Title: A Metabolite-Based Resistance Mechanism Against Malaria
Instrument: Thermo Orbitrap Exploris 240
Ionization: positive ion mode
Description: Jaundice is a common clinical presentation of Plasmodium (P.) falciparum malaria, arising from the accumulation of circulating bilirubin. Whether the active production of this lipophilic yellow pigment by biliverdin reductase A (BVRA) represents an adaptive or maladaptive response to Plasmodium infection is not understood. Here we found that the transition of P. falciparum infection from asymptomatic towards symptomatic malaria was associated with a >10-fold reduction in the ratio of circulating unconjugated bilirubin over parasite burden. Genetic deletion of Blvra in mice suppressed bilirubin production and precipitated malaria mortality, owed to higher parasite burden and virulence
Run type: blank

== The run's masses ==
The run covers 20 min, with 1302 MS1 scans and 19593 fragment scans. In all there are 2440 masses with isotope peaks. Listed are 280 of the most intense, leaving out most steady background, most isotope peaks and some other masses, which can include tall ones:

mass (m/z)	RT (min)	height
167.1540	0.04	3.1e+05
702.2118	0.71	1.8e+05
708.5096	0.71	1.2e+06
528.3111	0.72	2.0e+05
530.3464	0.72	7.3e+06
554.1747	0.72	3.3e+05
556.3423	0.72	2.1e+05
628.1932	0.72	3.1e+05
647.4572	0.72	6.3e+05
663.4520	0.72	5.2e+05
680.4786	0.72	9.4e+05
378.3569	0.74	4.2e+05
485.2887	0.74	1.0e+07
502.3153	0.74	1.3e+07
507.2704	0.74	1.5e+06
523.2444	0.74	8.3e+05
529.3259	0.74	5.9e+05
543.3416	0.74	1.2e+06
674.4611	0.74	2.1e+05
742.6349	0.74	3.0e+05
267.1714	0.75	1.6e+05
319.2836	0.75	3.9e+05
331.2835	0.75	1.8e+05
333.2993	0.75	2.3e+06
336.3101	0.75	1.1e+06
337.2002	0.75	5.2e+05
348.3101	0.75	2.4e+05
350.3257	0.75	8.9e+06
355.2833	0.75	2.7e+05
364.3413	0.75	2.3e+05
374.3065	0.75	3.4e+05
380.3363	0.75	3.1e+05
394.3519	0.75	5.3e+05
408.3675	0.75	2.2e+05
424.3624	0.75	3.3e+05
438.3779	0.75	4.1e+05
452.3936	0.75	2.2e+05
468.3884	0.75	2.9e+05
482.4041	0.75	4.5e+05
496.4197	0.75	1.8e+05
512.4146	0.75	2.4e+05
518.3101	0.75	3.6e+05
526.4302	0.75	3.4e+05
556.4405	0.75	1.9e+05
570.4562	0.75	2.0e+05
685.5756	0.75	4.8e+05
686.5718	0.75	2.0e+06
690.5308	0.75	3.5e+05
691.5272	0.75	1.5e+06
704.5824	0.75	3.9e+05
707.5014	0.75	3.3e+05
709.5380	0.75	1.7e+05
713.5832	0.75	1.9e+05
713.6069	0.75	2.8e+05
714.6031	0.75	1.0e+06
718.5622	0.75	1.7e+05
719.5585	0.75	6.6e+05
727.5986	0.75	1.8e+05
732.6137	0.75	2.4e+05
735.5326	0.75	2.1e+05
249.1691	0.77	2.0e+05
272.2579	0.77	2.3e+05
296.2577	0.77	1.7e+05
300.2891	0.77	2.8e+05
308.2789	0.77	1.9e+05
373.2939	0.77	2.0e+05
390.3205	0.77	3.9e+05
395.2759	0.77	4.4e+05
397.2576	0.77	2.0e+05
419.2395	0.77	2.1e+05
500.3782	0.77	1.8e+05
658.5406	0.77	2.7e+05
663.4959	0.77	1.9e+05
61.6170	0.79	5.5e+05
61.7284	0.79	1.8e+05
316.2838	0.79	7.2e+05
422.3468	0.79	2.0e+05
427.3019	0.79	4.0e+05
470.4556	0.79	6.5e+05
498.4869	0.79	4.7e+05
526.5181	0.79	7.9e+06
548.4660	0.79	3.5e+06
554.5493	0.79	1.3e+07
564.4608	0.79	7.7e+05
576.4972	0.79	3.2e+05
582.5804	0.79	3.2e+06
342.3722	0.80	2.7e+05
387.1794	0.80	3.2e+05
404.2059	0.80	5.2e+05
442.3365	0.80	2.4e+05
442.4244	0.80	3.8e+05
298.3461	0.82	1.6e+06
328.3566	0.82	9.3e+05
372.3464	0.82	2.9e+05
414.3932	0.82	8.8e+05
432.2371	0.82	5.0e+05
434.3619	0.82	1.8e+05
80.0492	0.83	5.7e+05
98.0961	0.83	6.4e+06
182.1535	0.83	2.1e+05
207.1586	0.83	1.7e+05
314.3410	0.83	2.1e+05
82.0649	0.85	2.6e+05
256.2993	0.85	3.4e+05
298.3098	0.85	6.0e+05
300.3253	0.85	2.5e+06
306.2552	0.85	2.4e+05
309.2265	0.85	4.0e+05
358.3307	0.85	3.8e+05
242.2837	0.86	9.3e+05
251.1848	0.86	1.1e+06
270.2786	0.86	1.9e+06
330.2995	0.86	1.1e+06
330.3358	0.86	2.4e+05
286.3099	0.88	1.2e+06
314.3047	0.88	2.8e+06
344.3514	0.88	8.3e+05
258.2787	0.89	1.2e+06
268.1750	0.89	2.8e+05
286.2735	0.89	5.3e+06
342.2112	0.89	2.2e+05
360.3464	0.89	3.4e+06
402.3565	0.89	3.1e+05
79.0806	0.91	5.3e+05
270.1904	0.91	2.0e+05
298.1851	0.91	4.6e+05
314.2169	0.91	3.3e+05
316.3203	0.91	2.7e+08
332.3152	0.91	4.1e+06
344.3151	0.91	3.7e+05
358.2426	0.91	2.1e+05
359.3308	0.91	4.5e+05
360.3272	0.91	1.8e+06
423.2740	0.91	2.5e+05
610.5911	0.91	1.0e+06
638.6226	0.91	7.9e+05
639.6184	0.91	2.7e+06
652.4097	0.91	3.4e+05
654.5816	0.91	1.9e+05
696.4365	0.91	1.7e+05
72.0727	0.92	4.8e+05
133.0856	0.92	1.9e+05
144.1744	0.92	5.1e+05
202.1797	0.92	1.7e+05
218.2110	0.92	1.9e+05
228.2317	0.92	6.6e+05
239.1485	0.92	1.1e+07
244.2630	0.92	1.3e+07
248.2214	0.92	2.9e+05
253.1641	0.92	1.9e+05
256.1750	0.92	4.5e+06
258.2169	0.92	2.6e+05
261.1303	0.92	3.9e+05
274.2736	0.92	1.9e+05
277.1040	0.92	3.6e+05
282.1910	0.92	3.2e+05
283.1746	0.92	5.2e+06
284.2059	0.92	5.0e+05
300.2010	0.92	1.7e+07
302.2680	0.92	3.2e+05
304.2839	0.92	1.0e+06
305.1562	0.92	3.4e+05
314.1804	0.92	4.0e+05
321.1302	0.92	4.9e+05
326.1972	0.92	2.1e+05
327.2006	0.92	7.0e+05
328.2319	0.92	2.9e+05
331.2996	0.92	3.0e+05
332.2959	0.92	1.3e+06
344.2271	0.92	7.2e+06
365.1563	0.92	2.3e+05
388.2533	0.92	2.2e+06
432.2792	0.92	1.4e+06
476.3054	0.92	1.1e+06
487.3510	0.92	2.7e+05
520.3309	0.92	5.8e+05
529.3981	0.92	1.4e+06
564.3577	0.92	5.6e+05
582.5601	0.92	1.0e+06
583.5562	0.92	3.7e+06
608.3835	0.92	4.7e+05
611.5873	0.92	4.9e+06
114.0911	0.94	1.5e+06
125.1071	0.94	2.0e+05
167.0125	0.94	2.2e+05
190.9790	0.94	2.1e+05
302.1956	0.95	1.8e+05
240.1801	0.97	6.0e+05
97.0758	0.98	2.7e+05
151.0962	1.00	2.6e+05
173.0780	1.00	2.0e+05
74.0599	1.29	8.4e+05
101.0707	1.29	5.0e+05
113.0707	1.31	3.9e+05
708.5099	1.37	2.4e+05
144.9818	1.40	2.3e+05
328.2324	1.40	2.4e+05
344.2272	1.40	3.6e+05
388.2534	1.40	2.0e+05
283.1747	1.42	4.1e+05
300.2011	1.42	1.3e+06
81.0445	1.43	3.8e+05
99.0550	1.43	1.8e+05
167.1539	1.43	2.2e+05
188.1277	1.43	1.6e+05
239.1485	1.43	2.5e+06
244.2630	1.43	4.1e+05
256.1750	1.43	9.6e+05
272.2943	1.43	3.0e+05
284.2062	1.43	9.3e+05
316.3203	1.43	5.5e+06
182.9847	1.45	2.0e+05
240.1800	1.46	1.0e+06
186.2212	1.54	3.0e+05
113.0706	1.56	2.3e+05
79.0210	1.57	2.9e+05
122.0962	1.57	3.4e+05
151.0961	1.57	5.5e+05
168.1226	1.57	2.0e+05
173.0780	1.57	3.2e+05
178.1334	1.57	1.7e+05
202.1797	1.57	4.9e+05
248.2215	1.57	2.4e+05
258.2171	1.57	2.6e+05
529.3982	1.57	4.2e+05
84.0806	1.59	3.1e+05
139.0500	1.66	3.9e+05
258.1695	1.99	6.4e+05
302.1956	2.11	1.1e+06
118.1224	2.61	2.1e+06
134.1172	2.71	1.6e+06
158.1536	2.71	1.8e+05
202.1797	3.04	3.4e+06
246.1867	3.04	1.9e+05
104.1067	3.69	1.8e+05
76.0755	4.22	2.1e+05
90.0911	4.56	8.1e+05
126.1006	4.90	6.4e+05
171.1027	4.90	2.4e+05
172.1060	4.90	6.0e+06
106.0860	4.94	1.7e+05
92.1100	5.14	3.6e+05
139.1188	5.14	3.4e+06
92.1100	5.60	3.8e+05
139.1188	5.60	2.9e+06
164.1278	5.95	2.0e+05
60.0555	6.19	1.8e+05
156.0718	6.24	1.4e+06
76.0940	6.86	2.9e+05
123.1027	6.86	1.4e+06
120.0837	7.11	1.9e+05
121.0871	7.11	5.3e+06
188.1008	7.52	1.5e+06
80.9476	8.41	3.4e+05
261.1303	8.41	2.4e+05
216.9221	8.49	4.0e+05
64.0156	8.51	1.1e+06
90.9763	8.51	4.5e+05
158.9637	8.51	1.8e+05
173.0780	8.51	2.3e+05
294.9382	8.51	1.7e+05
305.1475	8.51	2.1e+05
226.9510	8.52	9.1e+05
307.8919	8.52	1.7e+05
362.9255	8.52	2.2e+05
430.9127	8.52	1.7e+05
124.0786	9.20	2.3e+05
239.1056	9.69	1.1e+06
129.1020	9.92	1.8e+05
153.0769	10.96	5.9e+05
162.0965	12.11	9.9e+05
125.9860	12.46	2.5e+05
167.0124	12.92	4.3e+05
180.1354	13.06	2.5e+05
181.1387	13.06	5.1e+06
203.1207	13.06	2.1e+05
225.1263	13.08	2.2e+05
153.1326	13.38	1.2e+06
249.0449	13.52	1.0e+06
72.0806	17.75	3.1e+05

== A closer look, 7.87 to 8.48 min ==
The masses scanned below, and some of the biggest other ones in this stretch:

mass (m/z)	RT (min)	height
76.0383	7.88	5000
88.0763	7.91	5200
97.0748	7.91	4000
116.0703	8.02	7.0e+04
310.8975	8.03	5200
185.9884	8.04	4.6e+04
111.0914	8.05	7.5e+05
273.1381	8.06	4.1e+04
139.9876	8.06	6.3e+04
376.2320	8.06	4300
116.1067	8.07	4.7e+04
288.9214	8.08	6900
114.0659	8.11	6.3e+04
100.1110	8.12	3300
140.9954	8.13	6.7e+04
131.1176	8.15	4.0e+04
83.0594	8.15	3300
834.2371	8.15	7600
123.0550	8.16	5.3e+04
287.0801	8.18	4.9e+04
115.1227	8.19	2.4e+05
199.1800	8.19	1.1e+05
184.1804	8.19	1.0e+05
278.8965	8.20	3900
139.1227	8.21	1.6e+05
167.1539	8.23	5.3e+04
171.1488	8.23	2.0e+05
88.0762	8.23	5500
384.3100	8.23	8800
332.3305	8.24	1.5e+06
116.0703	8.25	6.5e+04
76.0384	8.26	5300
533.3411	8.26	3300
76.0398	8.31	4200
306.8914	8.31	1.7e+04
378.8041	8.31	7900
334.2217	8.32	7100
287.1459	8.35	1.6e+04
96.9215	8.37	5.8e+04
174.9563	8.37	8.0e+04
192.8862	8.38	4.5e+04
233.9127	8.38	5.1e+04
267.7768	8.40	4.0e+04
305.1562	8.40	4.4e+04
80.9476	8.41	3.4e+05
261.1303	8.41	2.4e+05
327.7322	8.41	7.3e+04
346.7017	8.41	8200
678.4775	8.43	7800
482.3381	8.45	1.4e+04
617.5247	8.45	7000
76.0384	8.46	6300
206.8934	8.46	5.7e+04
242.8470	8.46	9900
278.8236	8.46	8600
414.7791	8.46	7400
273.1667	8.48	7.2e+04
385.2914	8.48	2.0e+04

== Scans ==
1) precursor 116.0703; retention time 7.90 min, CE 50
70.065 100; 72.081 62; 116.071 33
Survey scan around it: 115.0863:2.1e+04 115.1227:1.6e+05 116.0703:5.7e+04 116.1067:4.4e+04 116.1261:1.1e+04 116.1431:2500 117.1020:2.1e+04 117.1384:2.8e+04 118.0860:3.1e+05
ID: Proline, O=C(O)C1CCCN1; C5H9NO2, [M+H]+. No standard was run. Class: Carboxylic acids and derivatives.
Chance of each structure for C5H9NO2 [M+H]+: Proline, O=C(O)C1CCCN1 (0.96) | something else (0.04)
Assigned peaks: 70.065 C4H8N+ pyrrolinium (proline/pyrrolidine immonium) | 72.081 C4H10N+ | 116.071 C5H10NO2+ precursor

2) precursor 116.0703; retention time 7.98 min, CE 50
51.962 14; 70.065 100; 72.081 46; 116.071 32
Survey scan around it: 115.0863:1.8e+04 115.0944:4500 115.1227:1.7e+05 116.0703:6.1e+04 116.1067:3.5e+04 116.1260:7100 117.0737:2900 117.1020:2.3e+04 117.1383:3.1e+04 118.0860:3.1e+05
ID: C5H10NO2+; most likely C5H9NO2 as [M+H]+. No structure assigned.
Chance of each structure for C5H9NO2 [M+H]+: Proline, O=C(O)C1CCCN1 (0.26) | something else (0.74)
Assigned peaks: 70.065 C4H8N+ | 72.081 C4H10N+ | 116.071 C5H10NO2+ precursor

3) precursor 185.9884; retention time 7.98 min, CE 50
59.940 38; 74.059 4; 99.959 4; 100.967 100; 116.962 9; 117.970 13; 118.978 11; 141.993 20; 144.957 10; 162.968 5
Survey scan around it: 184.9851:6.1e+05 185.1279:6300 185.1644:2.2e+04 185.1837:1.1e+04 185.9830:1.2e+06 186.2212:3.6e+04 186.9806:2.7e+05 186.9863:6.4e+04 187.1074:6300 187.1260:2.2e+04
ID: Reads as inorganic or metal-containing ion. The spectrum may be mixed.

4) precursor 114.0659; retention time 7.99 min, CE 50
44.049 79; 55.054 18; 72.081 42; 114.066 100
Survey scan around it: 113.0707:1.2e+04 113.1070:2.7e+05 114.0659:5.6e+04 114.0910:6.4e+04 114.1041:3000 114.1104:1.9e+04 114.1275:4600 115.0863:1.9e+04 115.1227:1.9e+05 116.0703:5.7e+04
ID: C4H8N3O+; most likely C4H7N3O as [M+H]+. No structure assigned. The spectrum may be mixed.
Chance of each structure for C4H7N3O [M+H]+: Creatinine, CN1CC(=O)NC1=N (0.26) | something else (0.74)
Assigned peaks: 44.049 C2H6N+ | 114.066 C4H8N3O+ precursor

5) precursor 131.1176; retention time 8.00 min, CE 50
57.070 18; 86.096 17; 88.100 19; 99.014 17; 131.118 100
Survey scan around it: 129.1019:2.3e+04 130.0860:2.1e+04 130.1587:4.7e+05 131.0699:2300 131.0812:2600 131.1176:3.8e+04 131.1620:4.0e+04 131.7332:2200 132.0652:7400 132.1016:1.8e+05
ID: C6H15N2O+; most likely C6H14N2O as [M+H]+. No structure assigned. The spectrum may be mixed.
Assigned peaks: 57.070 C4H9+ | 86.096 C5H12N+ | 131.118 C6H15N2O+ precursor

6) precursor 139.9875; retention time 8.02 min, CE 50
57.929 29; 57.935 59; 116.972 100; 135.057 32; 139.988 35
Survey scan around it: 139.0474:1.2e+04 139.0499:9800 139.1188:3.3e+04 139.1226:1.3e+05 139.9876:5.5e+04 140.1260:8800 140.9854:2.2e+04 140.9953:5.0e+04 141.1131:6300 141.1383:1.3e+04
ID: Reads as inorganic or metal-containing ion.

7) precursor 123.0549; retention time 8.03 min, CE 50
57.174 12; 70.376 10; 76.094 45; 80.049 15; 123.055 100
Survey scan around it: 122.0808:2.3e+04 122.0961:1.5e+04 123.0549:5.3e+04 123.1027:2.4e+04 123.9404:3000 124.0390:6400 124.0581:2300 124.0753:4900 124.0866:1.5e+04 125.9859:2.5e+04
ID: Composition C6H7N2O+; not identified further. This scan alone may not settle the call.

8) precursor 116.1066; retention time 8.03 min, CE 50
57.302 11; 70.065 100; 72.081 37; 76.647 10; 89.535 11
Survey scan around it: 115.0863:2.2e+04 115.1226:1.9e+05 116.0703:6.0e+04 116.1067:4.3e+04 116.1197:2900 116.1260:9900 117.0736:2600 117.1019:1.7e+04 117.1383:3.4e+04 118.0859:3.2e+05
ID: Composition C6H14NO+; not identified further. This scan alone may not settle the call. The spectrum may be mixed.
Assigned peaks: 70.065 C4H8N+ | 72.081 C4H10N+

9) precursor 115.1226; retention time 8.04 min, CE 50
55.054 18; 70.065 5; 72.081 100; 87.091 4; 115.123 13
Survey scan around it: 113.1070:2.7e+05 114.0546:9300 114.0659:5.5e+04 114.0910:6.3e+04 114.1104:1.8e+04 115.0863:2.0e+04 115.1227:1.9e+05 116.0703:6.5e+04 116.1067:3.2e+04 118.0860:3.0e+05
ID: C6H15N2+; most likely C6H14N2 as [M+H]+. No structure assigned.
Chance of each structure for C6H14N2 [M+H]+: 2,4,5-trimethylimidazolidine, CC1NC(C)C(C)N1 (0.05) | 2-methyl-1,3-diazepane, CC1NCCCCN1 (0.04) | N'-ethenylbutane-1,4-diamine, C=CNCCCCN (0.04) | 2-(aziridin-1-yl)-2-methylpropan-1-amine, CC(C)(CN)N1CC1 (0.03) | something else (0.84)
Assigned peaks: 55.054 C4H7+ | 70.065 C4H8N+ | 72.081 C4H10N+ | 87.091 C4H11N2+ | 115.123 C6H15N2+ precursor

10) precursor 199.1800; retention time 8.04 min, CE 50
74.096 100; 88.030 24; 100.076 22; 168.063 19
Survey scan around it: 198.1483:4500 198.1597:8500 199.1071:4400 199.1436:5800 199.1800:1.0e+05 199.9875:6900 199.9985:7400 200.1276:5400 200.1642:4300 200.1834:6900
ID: C11H23N2O+; most likely C11H22N2O as [M+H]+. No structure assigned. This scan alone may not settle the call.
Chance of each structure for C11H22N2O [M+H]+: 3-cyclohexyl-1,1-diethylurea, CCN(CC)C(=O)NC1CCCCC1 (0.39) | something else (0.61)
Assigned peaks: 74.096 C4H12N+ | 100.076 C5H10NO+

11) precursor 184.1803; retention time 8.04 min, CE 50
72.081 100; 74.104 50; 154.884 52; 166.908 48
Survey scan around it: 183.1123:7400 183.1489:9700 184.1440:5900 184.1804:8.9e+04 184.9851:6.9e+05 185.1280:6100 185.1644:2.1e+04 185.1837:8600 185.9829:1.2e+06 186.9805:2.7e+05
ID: Composition C10H22N3+; not identified further. This scan alone may not settle the call. Much of the strong signal is not assigned to this ion.

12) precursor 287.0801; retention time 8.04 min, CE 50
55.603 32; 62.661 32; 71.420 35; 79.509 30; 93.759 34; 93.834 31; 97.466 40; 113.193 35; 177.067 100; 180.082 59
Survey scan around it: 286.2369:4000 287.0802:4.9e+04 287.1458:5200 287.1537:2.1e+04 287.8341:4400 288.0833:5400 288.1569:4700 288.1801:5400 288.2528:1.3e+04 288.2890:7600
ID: Tentative composition C9H21O6P2+. This scan alone may not settle the call. Much of the strong signal is not assigned to this ion.

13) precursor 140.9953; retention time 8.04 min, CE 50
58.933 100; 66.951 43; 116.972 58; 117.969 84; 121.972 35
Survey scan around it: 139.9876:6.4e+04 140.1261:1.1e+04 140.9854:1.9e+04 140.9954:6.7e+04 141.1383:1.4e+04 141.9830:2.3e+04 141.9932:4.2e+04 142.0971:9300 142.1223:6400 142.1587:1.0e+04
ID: Reads as inorganic or metal-containing ion.

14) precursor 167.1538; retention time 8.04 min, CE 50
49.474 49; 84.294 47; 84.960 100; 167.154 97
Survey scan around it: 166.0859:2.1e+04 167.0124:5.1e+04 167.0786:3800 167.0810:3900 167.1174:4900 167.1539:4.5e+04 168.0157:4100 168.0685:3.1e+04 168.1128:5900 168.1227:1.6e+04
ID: Tentative composition C10H19N2+. This ion alone may not settle the call. Much of the strong signal is not assigned to this ion. The spectrum may be mixed.

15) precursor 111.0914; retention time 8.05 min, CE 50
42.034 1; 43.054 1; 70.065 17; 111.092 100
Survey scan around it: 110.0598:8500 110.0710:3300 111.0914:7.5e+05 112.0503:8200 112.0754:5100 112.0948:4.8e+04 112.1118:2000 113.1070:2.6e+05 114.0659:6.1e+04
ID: Composition C6H11N2+; not identified further.
Assigned peaks: 42.034 C2H4N+ | 43.054 C3H7+ | 70.065 C4H8N+ | 111.092 C6H11N2+ precursor

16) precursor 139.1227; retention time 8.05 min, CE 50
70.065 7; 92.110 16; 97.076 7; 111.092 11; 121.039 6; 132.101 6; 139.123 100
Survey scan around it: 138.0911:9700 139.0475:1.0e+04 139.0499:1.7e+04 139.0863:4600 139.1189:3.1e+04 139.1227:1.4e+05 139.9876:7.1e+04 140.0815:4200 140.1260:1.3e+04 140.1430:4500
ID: Composition C8H15N2+; not identified further. This scan alone may not settle the call.

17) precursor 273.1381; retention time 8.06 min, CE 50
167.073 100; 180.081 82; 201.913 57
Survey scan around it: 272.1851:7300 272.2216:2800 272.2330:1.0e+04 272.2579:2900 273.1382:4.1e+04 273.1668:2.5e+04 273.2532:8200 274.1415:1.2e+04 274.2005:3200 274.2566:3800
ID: Tentative composition C19H17N2+.
Chance of each structure for C19H16N2 [M+H]+: N,N'-diphenylbenzenecarboximidamide, c1ccc(N=C(Nc2ccccc2)c2ccccc2)cc1 (0.18) | something else (0.82)
Assigned peaks: 167.073 C12H9N+• | 180.081 C13H10N+

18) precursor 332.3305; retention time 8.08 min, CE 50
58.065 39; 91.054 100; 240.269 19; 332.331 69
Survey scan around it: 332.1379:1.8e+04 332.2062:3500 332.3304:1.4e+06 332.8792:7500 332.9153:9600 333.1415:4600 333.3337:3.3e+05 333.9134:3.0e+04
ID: Composition C23H42N+; not identified further.
Assigned peaks: 58.065 C3H8N+ | 91.054 C7H7+ | 240.269 C16H34N+ | 332.331 C23H42N+ precursor

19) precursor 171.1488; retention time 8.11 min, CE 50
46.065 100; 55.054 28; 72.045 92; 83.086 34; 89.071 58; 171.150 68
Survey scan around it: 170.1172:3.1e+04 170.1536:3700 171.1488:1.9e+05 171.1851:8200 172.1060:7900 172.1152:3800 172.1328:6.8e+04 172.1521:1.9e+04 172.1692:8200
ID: 3-Cyclohexyl-1,1-dimethylurea, CN(C)C(=O)NC1CCCCC1; C9H18N2O, [M+H]+. No standard was run. Class: Organic carbonic acids and derivatives.
Chance of each structure for C9H18N2O [M+H]+: 3-Cyclohexyl-1,1-dimethylurea, CN(C)C(=O)NC1CCCCC1 (0.92) | something else (0.08)
Assigned peaks: 46.065 C2H8N+ | 55.054 C4H7+ | 72.045 C3H6NO+ | 83.086 C6H11+ (*C1CCCCC1) | 89.071 C3H9N2O+ | 171.150 C9H19N2O+ precursor

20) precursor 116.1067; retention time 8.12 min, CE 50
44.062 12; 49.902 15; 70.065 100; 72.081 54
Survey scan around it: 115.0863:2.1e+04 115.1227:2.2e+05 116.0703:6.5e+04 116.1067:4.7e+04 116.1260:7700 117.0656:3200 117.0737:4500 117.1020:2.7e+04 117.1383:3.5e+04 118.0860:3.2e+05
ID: Composition C6H14NO+; not identified further.
Assigned peaks: 70.065 C4H8N+ | 72.081 C4H10N+

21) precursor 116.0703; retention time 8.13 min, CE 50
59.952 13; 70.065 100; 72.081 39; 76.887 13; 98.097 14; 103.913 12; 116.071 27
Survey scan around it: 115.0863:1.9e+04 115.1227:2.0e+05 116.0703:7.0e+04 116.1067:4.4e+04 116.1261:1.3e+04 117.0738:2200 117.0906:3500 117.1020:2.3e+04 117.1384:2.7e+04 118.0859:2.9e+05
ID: Proline, O=C(O)C1CCCN1; C5H9NO2, [M+H]+. No standard was run. Class: Carboxylic acids and derivatives.
Chance of each structure for C5H9NO2 [M+H]+: Proline, O=C(O)C1CCCN1 (0.92) | something else (0.08)
Assigned peaks: 70.065 C4H8N+ pyrrolinium (proline/pyrrolidine immonium) | 72.081 C4H10N+ | 116.071 C5H10NO2+ precursor

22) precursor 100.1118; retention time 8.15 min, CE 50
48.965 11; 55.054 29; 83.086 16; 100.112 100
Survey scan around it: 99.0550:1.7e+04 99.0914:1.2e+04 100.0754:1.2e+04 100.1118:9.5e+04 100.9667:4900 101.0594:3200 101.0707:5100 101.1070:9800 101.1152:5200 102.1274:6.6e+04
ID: Composition C6H14N+; not identified further.
Assigned peaks: 55.054 C4H7+ | 83.086 C6H11+ | 100.112 C6H14N+ precursor

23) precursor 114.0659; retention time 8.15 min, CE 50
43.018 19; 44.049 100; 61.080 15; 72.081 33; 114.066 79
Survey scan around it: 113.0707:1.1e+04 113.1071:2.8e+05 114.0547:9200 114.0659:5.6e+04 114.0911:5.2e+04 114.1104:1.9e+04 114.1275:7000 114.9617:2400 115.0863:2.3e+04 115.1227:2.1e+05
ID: Composition C4H8N3O+; not identified further.
Assigned peaks: 43.018 C2H3O+ | 44.049 C2H6N+ | 114.066 C4H8N3O+ precursor

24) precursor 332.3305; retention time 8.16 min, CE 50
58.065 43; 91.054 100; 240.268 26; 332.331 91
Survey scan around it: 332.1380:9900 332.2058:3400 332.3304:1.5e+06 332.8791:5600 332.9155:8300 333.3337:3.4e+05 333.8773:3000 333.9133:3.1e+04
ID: Composition C23H42N+; not identified further. Class: Benzene and substituted derivatives.
Assigned peaks: 58.065 C3H8N+ | 91.054 C7H7+ | 240.268 C16H34N+ | 332.331 C23H42N+ precursor

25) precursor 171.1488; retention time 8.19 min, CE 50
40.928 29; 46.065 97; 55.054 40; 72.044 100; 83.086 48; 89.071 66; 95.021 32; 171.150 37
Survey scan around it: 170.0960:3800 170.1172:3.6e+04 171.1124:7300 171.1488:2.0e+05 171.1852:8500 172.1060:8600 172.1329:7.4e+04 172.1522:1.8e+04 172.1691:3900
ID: 3-Cyclohexyl-1,1-dimethylurea, CN(C)C(=O)NC1CCCCC1; C9H18N2O, [M+H]+. No standard was run.
Chance of each structure for C9H18N2O [M+H]+: 3-Cyclohexyl-1,1-dimethylurea, CN(C)C(=O)NC1CCCCC1 (0.91) | something else (0.09)
Assigned peaks: 46.065 C2H8N+ | 55.054 C4H7+ | 72.044 C3H6NO+ | 83.086 C6H11+ (*C1CCCCC1) | 89.071 C3H9N2O+ | 171.150 C9H19N2O+ precursor

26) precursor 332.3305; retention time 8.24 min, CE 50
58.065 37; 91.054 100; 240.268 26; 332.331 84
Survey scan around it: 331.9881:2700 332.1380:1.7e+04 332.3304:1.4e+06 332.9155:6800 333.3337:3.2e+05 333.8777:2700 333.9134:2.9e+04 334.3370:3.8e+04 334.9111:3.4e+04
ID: Benzyl-dimethyl-tetradecylammonium, CCCCCCCCCCCCCC[N+](C)(C)Cc1ccccc1 or a close isomer (C23H42N, [M]+).
Assigned peaks: 58.065 C3H8N+ | 91.054 C7H7+ | 240.268 C16H34N+ | 332.331 C23H42N+ precursor

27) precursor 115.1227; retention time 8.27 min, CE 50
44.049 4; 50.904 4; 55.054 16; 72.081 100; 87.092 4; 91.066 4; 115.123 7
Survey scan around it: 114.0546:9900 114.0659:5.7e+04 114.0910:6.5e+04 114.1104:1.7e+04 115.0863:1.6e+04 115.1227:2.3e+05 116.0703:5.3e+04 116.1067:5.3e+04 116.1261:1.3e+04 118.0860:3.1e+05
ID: C6H15N2+; most likely C6H14N2 as [M+H]+. No structure assigned.
Chance of each structure for C6H14N2 [M+H]+: 2,4,5-trimethylimidazolidine, CC1NC(C)C(C)N1 (0.05) | 2-methyl-1,3-diazepane, CC1NCCCCN1 (0.04) | N'-ethenylbutane-1,4-diamine, C=CNCCCCN (0.04) | 2-(aziridin-1-yl)-2-methylpropan-1-amine, CC(C)(CN)N1CC1 (0.03) | something else (0.84)
Assigned peaks: 44.049 C2H6N+ | 55.054 C4H7+ | 72.081 C4H10N+ | 87.092 C4H11N2+ | 115.123 C6H15N2+ precursor

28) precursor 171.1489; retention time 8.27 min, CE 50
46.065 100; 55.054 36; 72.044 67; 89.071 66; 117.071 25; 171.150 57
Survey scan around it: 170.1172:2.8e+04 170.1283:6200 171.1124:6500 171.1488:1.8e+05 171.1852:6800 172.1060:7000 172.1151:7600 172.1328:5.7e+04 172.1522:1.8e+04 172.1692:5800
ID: C9H19N2O+; most likely C9H18N2O as [M+H]+. No structure assigned.
Chance of each structure for C9H18N2O [M+H]+: 3-Cyclohexyl-1,1-dimethylurea, CN(C)C(=O)NC1CCCCC1 (0.31) | something else (0.69)
Assigned peaks: 46.065 C2H8N+ | 55.054 C4H7+ | 72.044 C3H6NO+ | 89.071 C3H9N2O+ | 171.150 C9H19N2O+ precursor

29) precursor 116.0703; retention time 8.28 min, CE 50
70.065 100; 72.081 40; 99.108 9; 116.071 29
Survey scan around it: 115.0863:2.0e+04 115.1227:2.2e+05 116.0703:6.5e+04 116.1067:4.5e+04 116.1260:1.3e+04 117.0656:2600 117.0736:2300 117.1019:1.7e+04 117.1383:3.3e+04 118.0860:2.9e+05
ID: Composition C5H10NO2+; not identified further.
Chance of each structure for C5H9NO2 [M+H]+: Proline, O=C(O)C1CCCN1 (0.26) | 3-amino-4,4-dimethyloxetan-2-one, CC1(C)OC(=O)C1N (0.04) | something else (0.70)
Assigned peaks: 70.065 C4H8N+ | 72.081 C4H10N+ | 116.071 C5H10NO2+ precursor

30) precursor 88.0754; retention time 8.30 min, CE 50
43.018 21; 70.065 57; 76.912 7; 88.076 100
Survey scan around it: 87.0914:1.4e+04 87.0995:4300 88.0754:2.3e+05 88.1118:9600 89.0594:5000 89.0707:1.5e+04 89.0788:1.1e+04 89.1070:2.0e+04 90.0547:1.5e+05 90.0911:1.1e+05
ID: Composition C4H10NO+; not identified further.
Assigned peaks: 43.018 C2H3O+ | 70.065 C4H8N+ | 88.076 C4H10NO+ precursor

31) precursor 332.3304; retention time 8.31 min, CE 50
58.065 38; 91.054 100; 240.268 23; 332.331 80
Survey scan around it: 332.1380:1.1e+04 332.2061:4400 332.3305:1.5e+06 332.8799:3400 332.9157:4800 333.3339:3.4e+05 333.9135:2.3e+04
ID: Composition C23H42N+; not identified further.
Assigned peaks: 58.065 C3H8N+ | 91.054 C7H7+ | 240.268 C16H34N+ | 332.331 C23H42N+ precursor

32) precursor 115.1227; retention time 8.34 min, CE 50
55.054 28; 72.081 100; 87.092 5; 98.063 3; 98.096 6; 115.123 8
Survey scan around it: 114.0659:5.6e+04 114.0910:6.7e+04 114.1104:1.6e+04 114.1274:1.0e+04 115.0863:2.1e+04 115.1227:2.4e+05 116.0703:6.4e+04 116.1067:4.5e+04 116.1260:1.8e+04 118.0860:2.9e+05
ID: C6H15N2+; most likely C6H14N2 as [M+H]+. No structure assigned.
Chance of each structure for C6H14N2 [M+H]+: 2,4,5-trimethylimidazolidine, CC1NC(C)C(C)N1 (0.05) | 2-methyl-1,3-diazepane, CC1NCCCCN1 (0.04) | N'-ethenylbutane-1,4-diamine, C=CNCCCCN (0.04) | 2-(aziridin-1-yl)-2-methylpropan-1-amine, CC(C)(CN)N1CC1 (0.03) | something else (0.84)
Assigned peaks: 55.054 C4H7+ | 72.081 C4H10N+ | 87.092 C4H11N2+ | 98.096 C6H12N+ | 115.123 C6H15N2+ precursor

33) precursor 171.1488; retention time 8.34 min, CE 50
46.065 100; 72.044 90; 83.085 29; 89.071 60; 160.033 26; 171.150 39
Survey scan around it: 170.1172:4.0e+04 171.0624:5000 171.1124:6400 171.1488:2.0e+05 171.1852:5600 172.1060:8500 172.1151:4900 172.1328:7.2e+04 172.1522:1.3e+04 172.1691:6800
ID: 3-Cyclohexyl-1,1-dimethylurea, CN(C)C(=O)NC1CCCCC1; C9H18N2O, [M+H]+. No standard was run.
Chance of each structure for C9H18N2O [M+H]+: 3-Cyclohexyl-1,1-dimethylurea, CN(C)C(=O)NC1CCCCC1 (0.91) | something else (0.09)
Assigned peaks: 46.065 C2H8N+ | 72.044 C3H6NO+ | 83.085 C6H11+ (*C1CCCCC1) | 89.071 C3H9N2O+ | 171.150 C9H19N2O+ precursor

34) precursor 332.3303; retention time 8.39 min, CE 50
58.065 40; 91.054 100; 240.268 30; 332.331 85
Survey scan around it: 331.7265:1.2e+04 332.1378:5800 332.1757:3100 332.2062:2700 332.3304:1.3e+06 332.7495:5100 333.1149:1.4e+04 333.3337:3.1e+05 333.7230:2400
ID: Composition C23H42N+; not identified further.
Assigned peaks: 58.065 C3H8N+ | 91.054 C7H7+ | 240.268 C16H34N+ | 332.331 C23H42N+ precursor

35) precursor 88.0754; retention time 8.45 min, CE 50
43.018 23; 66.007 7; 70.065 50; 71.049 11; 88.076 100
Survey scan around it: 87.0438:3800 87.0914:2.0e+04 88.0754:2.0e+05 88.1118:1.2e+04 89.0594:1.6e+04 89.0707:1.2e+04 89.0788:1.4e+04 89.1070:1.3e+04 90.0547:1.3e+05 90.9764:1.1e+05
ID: C4H10NO+; most likely C4H9NO as [M+H]+. No structure assigned.
Chance of each structure for C4H9NO [M+H]+: 3-aminobutan-2-one, CC(=O)C(C)N (0.23) | 4-iminobutan-2-ol, CC(O)CC=N (0.03) | something else (0.74)
Assigned peaks: 43.018 C2H3O+ | 70.065 C4H8N+ | 71.049 C4H7O+ | 88.076 C4H10NO+ precursor

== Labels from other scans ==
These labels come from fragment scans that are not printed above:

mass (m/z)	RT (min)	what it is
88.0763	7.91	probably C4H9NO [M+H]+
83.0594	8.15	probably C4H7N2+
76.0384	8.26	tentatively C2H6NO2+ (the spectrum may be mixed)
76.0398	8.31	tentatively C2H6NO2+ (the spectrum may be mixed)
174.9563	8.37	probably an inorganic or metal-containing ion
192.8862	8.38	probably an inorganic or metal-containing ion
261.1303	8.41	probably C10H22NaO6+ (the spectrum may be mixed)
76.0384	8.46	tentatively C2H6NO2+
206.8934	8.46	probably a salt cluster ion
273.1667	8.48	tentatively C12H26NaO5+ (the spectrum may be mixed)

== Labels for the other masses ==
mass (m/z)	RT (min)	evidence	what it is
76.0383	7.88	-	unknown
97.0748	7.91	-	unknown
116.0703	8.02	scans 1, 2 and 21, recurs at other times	Proline, C5H9NO2 [M+H]+ (perhaps background, or a peak's tail)
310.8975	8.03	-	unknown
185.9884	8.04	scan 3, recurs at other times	probably an inorganic or metal-containing ion (perhaps background, or a peak's tail)
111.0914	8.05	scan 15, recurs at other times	C6H11N2+ (perhaps background, or a peak's tail)
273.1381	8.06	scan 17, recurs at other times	tentatively C19H17N2+ (perhaps background, or a peak's tail)
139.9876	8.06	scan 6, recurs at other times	probably an inorganic or metal-containing ion (perhaps background, or a peak's tail)
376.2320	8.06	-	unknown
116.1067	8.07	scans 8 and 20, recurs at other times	probably C6H14NO+ (the spectrum may be mixed) (perhaps background, or a peak's tail)
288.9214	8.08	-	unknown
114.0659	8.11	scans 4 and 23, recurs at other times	probably C4H7N3O [M+H]+ (the spectrum may be mixed) (perhaps background, or a peak's tail)
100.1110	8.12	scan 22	C6H14N+
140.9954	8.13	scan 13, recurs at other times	probably an inorganic or metal-containing ion (perhaps background, or a peak's tail)
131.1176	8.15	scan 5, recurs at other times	probably C6H14N2O [M+H]+ (the spectrum may be mixed) (perhaps background, or a peak's tail)
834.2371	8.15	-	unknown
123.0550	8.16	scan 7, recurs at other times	probably C6H7N2O+ (perhaps background, or a peak's tail)
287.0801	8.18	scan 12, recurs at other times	tentatively C9H21O6P2+ (the spectrum may be mixed) (perhaps background, or a peak's tail)
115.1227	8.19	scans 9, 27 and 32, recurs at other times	probably C6H14N2 [M+H]+ (perhaps background, or a peak's tail)
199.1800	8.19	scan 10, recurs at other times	probably C11H22N2O [M+H]+ (perhaps background, or a peak's tail)
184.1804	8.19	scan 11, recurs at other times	probably C10H22N3+ (the spectrum may be mixed) (perhaps background, or a peak's tail)
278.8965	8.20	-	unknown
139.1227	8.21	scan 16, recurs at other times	probably C8H15N2+ (perhaps background, or a peak's tail)
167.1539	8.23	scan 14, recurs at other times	tentatively C10H19N2+ (the spectrum may be mixed) (perhaps background, or a peak's tail)
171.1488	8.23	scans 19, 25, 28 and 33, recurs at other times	3-Cyclohexyl-1,1-dimethylurea, C9H18N2O [M+H]+ (perhaps background, or a peak's tail)
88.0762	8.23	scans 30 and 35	probably C4H9NO [M+H]+
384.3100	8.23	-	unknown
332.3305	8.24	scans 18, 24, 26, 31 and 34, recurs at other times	Benzyl-dimethyl-tetradecylammonium or an isomer, C23H42N [M]+, usually a lab contaminant (perhaps background, or a peak's tail)
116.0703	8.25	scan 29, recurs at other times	C5H10NO2+ (perhaps background, or a peak's tail)
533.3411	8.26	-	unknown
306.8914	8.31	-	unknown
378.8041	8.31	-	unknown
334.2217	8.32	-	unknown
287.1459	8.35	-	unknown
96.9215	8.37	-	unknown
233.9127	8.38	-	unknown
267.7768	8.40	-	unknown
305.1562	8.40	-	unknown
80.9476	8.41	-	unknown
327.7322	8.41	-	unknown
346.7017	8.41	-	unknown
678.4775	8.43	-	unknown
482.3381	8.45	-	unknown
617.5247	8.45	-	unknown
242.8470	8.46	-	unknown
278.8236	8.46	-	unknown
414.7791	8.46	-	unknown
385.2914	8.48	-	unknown